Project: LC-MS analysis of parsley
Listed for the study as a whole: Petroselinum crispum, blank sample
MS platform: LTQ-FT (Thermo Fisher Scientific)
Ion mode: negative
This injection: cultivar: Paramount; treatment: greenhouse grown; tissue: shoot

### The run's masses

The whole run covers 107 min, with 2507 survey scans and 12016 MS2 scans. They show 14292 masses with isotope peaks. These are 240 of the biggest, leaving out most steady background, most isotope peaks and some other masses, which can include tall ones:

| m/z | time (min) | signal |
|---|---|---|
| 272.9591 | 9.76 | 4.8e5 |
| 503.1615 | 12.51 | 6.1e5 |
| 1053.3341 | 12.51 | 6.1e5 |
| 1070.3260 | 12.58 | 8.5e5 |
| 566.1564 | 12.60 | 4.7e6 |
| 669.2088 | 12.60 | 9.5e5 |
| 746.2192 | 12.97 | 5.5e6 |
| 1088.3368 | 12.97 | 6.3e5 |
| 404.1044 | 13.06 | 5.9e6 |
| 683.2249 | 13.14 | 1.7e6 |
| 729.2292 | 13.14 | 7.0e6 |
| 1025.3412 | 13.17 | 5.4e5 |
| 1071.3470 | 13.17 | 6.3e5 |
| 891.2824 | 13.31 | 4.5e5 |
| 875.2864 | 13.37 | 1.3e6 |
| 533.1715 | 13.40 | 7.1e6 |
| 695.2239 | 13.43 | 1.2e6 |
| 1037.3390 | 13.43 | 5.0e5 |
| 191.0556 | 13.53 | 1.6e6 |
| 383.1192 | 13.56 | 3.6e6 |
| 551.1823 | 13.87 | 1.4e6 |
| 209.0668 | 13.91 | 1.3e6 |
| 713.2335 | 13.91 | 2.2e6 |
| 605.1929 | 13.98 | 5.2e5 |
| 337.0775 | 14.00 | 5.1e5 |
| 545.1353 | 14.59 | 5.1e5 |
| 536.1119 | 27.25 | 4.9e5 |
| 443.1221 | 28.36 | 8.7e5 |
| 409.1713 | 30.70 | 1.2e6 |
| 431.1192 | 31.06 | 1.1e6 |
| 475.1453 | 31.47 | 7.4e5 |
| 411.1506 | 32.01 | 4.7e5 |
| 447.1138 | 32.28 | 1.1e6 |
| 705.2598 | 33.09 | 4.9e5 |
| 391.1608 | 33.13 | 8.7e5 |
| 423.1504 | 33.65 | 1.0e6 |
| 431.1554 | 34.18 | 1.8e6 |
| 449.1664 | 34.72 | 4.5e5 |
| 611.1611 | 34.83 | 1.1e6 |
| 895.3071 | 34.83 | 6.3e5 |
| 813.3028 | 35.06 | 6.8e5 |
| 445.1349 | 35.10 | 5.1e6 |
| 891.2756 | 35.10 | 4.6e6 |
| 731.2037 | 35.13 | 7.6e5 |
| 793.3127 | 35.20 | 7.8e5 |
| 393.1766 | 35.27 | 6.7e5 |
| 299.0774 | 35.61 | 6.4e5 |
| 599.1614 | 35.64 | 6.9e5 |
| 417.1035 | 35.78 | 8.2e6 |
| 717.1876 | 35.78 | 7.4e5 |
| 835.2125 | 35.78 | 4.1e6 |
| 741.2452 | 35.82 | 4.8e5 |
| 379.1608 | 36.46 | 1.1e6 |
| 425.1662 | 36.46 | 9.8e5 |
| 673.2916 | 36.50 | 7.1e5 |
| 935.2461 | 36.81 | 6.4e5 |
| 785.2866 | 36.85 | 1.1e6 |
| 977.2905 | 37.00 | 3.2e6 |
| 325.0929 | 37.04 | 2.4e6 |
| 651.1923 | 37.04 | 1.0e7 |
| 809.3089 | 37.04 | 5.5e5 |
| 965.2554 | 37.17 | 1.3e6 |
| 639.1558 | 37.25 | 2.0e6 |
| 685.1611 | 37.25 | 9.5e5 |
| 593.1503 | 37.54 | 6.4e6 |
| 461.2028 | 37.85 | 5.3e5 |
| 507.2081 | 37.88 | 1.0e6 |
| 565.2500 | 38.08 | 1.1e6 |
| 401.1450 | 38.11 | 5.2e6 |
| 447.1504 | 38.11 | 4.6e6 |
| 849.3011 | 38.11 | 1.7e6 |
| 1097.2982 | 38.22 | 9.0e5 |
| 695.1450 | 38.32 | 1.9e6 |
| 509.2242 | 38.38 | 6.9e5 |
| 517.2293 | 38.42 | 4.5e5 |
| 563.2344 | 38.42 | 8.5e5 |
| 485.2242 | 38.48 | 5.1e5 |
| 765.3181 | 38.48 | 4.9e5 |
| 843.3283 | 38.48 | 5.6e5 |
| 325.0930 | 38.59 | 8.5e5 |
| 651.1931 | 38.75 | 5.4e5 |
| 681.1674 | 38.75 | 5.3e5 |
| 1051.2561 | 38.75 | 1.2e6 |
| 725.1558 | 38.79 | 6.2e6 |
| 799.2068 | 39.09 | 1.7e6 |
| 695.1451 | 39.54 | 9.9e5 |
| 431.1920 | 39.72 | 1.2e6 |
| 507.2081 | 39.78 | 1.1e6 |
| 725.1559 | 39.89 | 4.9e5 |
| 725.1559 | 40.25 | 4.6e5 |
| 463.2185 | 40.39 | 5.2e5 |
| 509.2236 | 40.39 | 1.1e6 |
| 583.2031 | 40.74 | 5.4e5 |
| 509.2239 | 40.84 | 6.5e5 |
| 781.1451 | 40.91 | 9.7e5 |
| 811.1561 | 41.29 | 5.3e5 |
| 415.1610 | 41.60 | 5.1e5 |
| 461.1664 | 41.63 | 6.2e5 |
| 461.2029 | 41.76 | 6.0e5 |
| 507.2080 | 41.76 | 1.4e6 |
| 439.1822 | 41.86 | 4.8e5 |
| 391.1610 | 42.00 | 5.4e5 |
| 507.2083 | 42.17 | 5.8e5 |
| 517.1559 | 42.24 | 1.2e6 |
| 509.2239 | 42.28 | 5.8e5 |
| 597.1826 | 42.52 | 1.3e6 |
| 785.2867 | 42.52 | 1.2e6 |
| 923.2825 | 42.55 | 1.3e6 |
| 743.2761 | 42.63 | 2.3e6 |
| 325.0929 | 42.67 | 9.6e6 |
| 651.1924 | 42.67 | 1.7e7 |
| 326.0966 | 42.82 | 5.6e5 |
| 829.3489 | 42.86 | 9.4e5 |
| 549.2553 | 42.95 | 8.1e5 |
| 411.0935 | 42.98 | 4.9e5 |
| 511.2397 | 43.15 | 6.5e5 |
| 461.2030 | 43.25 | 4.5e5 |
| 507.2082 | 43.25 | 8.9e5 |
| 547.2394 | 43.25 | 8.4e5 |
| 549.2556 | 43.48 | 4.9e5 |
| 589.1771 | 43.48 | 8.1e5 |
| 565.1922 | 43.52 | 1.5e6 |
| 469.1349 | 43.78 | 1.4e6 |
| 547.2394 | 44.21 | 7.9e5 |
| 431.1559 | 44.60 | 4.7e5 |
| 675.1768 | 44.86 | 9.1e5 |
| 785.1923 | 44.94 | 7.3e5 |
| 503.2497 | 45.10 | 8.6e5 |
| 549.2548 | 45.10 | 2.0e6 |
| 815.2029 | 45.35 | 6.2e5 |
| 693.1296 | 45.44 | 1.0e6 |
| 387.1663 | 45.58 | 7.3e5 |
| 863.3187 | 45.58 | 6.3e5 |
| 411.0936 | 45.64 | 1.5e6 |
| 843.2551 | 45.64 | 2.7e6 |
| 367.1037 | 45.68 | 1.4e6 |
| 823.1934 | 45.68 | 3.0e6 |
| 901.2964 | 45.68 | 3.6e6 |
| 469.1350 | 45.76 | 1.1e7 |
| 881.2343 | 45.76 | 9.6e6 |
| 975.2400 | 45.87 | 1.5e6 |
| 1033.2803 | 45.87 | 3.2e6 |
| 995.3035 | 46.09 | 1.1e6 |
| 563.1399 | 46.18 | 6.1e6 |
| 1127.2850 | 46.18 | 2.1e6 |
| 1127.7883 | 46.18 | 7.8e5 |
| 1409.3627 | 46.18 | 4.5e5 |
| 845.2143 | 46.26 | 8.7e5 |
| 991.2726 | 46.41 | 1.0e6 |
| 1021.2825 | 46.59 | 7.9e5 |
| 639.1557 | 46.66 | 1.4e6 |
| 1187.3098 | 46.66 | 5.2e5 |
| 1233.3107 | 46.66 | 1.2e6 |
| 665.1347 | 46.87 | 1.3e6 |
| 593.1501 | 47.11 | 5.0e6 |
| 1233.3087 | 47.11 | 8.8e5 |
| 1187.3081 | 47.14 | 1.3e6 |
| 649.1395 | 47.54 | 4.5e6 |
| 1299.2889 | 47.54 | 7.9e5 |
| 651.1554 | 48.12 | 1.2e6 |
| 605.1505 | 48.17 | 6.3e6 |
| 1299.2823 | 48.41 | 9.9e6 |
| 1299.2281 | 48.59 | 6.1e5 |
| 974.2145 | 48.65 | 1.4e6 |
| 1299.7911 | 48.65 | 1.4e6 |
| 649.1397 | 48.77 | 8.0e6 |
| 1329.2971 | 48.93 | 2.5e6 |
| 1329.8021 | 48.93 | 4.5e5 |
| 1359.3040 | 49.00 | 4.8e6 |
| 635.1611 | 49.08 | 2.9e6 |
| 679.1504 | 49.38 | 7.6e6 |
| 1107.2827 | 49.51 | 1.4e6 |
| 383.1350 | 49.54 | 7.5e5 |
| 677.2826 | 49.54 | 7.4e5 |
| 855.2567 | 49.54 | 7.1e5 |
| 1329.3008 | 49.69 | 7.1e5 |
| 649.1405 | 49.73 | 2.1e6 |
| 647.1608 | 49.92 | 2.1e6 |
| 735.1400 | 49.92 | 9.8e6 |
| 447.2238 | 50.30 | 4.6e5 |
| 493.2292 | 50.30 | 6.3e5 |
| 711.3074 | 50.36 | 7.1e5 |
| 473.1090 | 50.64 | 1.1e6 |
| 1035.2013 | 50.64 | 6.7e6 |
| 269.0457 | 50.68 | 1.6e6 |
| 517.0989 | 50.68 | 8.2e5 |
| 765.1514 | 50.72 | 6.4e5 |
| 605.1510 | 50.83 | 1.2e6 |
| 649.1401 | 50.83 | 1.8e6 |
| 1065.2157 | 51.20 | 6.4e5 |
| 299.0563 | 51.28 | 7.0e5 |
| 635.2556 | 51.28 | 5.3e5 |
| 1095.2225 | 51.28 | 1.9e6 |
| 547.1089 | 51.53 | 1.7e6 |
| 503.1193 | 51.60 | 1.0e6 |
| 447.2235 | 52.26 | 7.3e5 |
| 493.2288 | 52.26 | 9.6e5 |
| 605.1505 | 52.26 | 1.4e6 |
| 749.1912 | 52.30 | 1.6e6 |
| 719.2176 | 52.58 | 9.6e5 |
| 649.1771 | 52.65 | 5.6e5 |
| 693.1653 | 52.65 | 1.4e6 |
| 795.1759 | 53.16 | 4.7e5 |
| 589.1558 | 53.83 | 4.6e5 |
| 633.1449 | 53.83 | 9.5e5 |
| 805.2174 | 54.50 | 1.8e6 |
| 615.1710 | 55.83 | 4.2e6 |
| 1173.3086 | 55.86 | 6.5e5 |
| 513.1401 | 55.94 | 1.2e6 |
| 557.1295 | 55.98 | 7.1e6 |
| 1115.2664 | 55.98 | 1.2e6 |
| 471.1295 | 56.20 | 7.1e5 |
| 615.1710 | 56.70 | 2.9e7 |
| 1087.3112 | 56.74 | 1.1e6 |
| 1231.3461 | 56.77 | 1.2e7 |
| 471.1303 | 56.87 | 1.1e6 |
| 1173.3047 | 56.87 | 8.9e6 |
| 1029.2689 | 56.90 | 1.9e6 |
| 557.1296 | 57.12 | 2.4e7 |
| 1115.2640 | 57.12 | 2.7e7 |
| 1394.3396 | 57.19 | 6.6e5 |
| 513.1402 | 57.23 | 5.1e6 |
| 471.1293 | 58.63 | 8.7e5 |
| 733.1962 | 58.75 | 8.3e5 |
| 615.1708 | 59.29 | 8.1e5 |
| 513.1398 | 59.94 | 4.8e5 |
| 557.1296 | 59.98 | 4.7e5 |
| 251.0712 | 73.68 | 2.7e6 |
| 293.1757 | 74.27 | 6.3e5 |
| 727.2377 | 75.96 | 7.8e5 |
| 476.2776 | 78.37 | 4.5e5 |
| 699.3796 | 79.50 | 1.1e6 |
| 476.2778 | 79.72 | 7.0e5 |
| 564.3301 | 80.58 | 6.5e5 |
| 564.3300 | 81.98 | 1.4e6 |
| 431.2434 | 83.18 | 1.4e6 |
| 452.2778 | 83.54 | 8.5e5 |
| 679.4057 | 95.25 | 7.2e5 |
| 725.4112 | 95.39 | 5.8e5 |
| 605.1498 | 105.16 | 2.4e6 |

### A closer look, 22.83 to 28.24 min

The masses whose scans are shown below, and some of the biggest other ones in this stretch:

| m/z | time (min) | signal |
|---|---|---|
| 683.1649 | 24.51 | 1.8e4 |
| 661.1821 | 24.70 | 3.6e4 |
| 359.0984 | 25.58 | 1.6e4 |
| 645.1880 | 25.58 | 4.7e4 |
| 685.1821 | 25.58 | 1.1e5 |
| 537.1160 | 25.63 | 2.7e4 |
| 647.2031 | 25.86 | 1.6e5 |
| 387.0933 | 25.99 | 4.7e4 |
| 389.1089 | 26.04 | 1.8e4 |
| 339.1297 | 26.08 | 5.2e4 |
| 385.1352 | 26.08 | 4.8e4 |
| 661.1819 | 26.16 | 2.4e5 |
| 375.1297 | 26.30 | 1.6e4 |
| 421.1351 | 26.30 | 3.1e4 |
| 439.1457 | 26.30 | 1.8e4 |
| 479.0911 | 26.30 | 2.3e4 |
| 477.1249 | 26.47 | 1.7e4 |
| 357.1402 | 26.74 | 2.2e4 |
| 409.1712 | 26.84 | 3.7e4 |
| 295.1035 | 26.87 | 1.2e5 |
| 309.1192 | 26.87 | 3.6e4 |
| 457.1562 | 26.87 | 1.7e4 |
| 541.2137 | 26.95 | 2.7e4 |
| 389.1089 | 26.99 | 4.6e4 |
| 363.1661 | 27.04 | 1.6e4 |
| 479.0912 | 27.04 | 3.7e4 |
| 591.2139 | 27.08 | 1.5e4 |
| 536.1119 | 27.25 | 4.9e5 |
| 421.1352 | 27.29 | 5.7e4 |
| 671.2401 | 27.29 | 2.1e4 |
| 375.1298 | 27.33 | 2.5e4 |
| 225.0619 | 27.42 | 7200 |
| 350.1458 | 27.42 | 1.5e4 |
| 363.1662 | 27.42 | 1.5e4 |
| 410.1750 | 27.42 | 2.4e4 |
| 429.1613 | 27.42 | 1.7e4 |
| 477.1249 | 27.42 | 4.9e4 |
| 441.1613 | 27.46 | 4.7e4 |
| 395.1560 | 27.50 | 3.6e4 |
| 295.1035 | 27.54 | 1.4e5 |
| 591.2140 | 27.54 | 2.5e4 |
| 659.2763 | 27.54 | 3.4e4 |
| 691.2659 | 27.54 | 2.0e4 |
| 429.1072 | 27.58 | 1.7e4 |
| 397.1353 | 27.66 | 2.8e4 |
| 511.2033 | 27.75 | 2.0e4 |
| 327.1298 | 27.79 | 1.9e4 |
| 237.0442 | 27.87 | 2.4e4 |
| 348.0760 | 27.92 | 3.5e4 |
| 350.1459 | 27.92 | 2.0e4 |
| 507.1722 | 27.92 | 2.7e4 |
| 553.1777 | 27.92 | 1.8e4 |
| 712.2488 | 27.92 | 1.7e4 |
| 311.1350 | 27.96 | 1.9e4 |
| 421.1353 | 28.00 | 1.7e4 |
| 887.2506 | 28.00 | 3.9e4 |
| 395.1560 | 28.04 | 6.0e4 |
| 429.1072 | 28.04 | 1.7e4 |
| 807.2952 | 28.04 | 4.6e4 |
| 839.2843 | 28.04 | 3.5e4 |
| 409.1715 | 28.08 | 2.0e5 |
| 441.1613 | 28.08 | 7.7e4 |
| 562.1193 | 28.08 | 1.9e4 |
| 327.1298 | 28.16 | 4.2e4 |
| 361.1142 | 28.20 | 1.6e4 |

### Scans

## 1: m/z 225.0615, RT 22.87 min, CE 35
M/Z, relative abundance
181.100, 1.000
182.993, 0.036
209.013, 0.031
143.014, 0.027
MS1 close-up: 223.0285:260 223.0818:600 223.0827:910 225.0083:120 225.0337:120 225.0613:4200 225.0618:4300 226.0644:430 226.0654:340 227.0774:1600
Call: Ion formula probably C7H13O8-. Another ion of the same compound would help confirm this. Some main peaks are unassigned, so the spectrum may be mixed. The spectrum may be mixed.

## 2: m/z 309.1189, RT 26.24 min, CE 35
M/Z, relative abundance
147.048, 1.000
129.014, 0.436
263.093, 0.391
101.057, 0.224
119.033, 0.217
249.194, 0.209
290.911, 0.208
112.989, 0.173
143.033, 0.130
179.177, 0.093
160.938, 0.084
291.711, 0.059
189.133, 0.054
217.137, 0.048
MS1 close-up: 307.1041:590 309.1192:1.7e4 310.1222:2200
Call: Ion formula probably C12H21O9-. This scan alone may not settle the call. Some main peaks are unassigned, so the spectrum may be mixed.

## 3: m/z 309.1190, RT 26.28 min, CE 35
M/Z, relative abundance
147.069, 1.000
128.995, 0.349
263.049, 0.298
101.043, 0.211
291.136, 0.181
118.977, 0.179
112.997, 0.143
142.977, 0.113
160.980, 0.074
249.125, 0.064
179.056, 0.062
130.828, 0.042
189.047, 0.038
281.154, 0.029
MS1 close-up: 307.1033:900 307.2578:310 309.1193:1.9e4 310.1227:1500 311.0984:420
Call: Ion formula probably C12H21O9-. This scan alone may not settle the call. Some main peaks are unassigned, so the spectrum may be mixed.

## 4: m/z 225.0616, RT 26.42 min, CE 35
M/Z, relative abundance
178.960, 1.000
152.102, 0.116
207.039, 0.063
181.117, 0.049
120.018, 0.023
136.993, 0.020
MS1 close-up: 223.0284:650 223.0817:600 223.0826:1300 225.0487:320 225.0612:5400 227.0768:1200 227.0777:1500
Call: Ion formula probably C7H13O8-. This scan alone may not settle the call. Some main peaks are unassigned, so the spectrum may be mixed.

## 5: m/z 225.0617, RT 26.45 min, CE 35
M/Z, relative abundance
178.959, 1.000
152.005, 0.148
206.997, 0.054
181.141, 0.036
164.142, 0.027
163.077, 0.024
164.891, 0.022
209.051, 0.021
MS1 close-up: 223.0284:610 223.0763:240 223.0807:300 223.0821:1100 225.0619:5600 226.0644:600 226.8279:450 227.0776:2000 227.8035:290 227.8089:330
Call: Ion formula probably C7H13O8-. This scan alone may not settle the call. Some main peaks are unassigned, so the spectrum may be mixed.

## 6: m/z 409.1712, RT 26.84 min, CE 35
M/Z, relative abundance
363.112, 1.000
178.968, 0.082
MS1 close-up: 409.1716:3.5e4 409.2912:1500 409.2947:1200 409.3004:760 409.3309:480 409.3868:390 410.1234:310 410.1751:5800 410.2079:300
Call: Ion formula probably C17H29O11-. This scan alone may not settle the call. Some main peaks are unassigned, so the spectrum may be mixed.

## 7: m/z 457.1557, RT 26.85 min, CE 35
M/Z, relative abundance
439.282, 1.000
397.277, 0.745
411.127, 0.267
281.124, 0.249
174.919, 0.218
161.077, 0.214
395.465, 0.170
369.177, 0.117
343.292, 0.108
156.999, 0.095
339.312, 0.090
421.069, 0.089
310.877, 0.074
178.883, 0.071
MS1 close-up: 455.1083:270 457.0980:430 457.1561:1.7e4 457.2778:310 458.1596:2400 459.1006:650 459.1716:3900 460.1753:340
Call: Ion formula probably C17H29O14-. This scan alone may not settle the call. Some main peaks are unassigned, so the spectrum may be mixed.

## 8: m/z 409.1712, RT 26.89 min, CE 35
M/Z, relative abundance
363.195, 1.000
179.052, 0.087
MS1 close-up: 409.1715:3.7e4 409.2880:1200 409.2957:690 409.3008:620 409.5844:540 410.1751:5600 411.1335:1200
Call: Ion formula probably C17H29O11-. This scan alone may not settle the call. Some main peaks are unassigned, so the spectrum may be mixed.

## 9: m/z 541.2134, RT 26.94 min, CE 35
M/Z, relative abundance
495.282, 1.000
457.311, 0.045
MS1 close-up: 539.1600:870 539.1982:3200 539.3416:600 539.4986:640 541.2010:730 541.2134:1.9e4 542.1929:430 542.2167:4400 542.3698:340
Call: Ion formula probably C22H37O15-. This scan alone may not settle the call. Some main peaks are unassigned, so the spectrum may be mixed.

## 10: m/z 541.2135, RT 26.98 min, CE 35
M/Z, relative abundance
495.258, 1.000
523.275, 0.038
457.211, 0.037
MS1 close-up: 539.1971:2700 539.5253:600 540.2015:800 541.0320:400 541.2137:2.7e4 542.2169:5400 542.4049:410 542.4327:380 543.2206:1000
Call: Ion formula probably C22H37O15-. This scan alone may not settle the call. Some main peaks are unassigned, so the spectrum may be mixed.

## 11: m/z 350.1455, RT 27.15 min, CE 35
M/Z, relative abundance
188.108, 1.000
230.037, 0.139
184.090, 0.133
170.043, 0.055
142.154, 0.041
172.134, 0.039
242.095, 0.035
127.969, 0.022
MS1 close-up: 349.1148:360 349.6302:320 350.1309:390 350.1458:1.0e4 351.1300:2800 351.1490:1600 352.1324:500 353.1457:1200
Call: Tentative formulas, best first: C14H24NO9- 0.80. The first would be C14H25NO9 as [M-H]-.

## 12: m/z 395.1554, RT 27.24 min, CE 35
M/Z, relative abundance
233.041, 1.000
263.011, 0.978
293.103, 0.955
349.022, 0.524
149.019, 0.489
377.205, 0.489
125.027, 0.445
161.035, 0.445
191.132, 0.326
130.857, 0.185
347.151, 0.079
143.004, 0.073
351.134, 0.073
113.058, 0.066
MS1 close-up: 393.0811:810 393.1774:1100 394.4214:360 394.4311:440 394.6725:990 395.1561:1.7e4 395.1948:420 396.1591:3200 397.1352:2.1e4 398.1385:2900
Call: Ion formula probably C16H27O11-. Another ion of the same compound would help confirm this. Some main peaks are unassigned, so the spectrum may be mixed.

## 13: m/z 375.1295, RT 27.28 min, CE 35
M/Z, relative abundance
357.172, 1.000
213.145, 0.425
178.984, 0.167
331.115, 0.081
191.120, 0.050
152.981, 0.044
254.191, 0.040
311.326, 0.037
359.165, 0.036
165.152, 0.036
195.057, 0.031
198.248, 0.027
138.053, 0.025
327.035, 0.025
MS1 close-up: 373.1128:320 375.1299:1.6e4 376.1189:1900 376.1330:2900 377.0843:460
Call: Ion formula probably C16H23O10-. This scan alone may not settle the call. Some main peaks are unassigned, so the spectrum may be mixed.

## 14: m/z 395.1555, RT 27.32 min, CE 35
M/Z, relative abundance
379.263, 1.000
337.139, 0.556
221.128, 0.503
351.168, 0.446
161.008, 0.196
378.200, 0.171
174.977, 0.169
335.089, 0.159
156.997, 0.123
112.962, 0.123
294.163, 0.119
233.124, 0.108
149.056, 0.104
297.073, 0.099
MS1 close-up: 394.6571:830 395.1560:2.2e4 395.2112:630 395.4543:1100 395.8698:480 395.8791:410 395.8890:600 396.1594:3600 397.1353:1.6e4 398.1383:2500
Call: Ion formula probably C16H27O11-. Another ion of the same compound would help confirm this. Some main peaks are unassigned, so the spectrum may be mixed.

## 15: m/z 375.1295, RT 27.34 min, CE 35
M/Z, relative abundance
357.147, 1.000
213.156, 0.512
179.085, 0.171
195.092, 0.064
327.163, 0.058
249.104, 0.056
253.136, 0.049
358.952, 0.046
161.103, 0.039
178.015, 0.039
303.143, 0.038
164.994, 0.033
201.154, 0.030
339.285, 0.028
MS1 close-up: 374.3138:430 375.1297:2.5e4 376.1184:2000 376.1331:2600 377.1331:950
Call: Ion formula probably C16H23O10-. This scan alone may not settle the call. Some main peaks are unassigned, so the spectrum may be mixed.

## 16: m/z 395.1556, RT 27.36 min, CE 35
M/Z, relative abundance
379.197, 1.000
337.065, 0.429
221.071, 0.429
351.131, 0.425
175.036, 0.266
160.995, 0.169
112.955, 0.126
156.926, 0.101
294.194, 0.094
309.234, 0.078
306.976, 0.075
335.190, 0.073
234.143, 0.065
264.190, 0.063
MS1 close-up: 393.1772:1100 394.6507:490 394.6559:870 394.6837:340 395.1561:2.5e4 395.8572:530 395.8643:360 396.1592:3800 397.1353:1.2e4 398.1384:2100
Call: Ion formula probably C16H27O11-. Some main peaks are unassigned, so the spectrum may be mixed.

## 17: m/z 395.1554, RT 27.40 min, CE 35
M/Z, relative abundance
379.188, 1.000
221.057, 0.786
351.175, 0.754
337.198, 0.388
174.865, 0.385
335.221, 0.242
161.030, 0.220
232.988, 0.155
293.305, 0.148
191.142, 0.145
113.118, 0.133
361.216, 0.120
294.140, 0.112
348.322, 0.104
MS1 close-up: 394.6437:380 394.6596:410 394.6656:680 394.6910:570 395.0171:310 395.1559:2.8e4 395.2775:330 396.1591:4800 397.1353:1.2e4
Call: Ion formula probably C16H27O11-. Another ion of the same compound would help confirm this. Some main peaks are unassigned, so the spectrum may be mixed.

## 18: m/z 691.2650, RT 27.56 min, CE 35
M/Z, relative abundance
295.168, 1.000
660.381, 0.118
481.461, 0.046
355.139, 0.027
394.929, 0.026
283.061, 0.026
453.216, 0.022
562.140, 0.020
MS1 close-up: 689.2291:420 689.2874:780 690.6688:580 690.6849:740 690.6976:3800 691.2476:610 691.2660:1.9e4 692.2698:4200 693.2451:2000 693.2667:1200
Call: Tentative formulas, best first: C32H43N4O11S- 0.08.

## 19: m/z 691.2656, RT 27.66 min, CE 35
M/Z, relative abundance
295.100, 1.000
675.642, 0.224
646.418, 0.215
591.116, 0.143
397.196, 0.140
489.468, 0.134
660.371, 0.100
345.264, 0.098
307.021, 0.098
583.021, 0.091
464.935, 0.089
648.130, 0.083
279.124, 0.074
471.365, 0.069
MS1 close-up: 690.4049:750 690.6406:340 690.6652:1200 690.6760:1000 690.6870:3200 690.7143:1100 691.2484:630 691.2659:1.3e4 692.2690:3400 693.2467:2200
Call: Tentative formulas, best first: C40H39N2O9- 0.15.

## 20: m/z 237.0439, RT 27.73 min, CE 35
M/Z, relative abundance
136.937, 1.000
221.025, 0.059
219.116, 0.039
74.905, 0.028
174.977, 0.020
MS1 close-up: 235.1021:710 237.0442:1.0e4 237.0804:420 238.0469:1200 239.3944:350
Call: Likely inorganic or metal-containing ion. (p = 0.65)

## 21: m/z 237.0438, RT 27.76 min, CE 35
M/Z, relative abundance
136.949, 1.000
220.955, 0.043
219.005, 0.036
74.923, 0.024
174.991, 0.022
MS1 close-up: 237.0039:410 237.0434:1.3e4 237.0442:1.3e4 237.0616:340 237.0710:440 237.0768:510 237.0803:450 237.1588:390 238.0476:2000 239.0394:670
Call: Likely inorganic or metal-containing ion. (p = 0.65) The spectrum may be mixed.

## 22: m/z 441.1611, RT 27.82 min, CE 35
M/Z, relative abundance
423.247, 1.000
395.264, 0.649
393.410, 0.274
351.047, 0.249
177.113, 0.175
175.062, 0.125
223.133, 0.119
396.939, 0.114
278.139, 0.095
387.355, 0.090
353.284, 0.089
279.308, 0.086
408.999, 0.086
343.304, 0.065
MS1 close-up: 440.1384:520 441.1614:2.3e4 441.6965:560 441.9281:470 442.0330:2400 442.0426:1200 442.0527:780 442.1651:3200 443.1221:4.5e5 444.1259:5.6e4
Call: Ion formula probably C17H29O13-. Another ion of the same compound would help confirm this. Some main peaks are unassigned, so the spectrum may be mixed.

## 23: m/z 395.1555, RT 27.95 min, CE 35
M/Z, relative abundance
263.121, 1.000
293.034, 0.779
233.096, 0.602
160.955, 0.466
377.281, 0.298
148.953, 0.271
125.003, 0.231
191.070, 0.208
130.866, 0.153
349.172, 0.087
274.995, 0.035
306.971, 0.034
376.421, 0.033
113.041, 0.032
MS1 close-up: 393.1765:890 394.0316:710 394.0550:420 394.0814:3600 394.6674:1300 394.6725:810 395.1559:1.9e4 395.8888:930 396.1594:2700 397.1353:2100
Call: Ion formula probably C16H27O11-. This scan alone may not settle the call. Some main peaks are unassigned, so the spectrum may be mixed.

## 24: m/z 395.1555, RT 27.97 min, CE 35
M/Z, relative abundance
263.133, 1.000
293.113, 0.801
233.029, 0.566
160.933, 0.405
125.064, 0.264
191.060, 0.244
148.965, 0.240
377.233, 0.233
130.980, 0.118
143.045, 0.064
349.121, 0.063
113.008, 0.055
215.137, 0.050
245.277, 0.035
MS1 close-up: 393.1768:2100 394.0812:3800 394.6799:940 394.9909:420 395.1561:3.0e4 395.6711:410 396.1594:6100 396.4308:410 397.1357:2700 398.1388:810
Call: Ion formula probably C16H27O11-. This scan alone may not settle the call. Some main peaks are unassigned, so the spectrum may be mixed.

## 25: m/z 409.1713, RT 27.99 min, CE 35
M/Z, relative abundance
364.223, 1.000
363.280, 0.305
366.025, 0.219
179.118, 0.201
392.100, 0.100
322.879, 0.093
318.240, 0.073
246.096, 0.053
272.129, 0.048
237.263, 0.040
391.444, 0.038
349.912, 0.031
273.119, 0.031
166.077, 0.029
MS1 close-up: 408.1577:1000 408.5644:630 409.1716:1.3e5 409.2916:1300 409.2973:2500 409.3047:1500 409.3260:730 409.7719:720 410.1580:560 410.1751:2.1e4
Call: The ion is C17H29O11-. This scan alone may not settle the call. Some main peaks are unassigned, so the spectrum may be mixed.

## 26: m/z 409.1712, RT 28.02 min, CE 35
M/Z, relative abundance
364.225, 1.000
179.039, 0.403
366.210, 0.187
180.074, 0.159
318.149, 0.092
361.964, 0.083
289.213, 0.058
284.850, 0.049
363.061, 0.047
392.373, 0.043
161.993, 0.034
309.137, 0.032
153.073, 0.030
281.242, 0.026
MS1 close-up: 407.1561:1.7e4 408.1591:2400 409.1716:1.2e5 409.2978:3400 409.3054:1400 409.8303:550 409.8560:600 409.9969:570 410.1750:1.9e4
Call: The ion is C17H29O11-. This scan alone may not settle the call. Some main peaks are unassigned, so the spectrum may be mixed.

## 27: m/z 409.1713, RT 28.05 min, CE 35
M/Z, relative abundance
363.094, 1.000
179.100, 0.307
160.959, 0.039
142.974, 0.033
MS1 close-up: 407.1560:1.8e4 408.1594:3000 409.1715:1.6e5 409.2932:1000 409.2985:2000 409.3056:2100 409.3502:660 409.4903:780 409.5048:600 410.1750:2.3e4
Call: The ion is C17H29O11-. This scan alone may not settle the call. Some main peaks are unassigned, so the spectrum may be mixed.

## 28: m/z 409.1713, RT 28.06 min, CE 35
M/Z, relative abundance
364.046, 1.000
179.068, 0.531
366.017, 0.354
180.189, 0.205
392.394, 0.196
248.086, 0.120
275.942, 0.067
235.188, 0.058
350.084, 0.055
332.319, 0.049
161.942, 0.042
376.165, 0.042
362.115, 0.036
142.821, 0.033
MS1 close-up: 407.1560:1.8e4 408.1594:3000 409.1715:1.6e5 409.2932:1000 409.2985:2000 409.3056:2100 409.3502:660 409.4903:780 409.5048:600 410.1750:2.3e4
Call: The ion is C17H29O11-. This scan alone may not settle the call. Some main peaks are unassigned, so the spectrum may be mixed.

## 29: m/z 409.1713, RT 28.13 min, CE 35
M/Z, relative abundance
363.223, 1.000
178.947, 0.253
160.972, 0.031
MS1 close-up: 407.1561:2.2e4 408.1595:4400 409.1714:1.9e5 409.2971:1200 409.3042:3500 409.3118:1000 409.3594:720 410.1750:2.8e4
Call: The ion is C17H29O11-. This scan alone may not settle the call. Some main peaks are unassigned, so the spectrum may be mixed.

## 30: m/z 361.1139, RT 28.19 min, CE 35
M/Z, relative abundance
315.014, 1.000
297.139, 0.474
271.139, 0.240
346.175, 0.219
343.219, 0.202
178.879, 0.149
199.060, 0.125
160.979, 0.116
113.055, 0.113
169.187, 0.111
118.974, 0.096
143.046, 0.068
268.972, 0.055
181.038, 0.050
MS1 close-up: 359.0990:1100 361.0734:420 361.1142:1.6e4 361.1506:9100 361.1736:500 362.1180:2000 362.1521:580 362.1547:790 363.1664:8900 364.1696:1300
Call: Precursor loses C6H10O5 to 199.060.

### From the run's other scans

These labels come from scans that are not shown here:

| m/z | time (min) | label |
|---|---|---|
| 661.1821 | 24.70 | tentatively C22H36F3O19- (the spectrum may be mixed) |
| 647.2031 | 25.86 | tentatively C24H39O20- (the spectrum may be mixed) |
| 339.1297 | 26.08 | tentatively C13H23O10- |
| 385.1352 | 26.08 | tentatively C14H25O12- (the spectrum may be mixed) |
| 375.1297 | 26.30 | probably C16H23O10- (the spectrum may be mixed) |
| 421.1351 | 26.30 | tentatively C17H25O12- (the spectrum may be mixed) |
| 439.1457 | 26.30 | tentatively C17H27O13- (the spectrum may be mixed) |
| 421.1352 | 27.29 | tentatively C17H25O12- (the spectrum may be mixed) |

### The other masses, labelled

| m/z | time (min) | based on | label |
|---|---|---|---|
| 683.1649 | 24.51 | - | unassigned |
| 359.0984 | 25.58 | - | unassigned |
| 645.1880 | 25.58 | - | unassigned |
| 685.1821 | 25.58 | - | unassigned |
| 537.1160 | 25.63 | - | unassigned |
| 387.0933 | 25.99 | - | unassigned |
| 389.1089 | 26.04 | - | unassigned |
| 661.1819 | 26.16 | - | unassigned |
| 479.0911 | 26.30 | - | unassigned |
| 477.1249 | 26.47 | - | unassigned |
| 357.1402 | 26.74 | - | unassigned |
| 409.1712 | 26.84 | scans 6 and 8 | tentatively C17H29O11- (the spectrum may be mixed) |
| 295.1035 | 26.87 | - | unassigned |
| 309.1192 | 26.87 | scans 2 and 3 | tentatively C12H21O9- (the spectrum may be mixed) |
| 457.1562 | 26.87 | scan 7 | tentatively C17H29O14- (the spectrum may be mixed) |
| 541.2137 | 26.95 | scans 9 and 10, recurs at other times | tentatively C22H37O15- (the spectrum may be mixed) (perhaps background, or a peak's tail) |
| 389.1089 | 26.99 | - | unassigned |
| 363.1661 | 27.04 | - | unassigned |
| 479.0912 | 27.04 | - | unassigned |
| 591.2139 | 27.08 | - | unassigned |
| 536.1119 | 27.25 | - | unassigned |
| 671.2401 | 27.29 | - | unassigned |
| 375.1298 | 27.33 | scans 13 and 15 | tentatively C16H23O10- (the spectrum may be mixed) |
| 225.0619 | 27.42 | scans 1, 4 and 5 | tentatively C7H13O8- (the spectrum may be mixed) |
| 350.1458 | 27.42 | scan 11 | unassigned |
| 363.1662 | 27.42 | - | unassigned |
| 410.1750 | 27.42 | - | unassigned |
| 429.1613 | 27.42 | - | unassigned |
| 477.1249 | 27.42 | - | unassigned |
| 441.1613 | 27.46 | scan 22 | tentatively C17H29O13- (the spectrum may be mixed) |
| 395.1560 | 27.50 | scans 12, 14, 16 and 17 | tentatively C16H27O11- (the spectrum may be mixed) |
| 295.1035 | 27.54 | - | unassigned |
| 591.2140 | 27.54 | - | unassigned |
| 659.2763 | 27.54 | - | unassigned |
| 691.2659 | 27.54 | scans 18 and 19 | unassigned |
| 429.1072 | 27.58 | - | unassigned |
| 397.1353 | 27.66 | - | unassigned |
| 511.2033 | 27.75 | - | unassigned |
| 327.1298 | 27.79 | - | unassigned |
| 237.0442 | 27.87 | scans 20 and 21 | probably an inorganic or metal-containing ion |
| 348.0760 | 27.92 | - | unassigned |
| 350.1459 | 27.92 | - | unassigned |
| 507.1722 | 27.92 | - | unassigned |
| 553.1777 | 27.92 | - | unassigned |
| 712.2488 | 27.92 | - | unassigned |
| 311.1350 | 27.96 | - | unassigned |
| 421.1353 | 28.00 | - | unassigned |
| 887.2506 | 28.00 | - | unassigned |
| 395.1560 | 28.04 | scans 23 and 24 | tentatively C16H27O11- (the spectrum may be mixed) |
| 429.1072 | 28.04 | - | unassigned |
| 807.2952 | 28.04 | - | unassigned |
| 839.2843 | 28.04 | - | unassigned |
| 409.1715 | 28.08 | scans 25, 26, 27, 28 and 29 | probably C17H29O11- (the spectrum may be mixed) |
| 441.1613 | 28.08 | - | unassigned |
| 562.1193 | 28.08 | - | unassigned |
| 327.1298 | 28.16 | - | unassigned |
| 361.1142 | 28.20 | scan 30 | unassigned |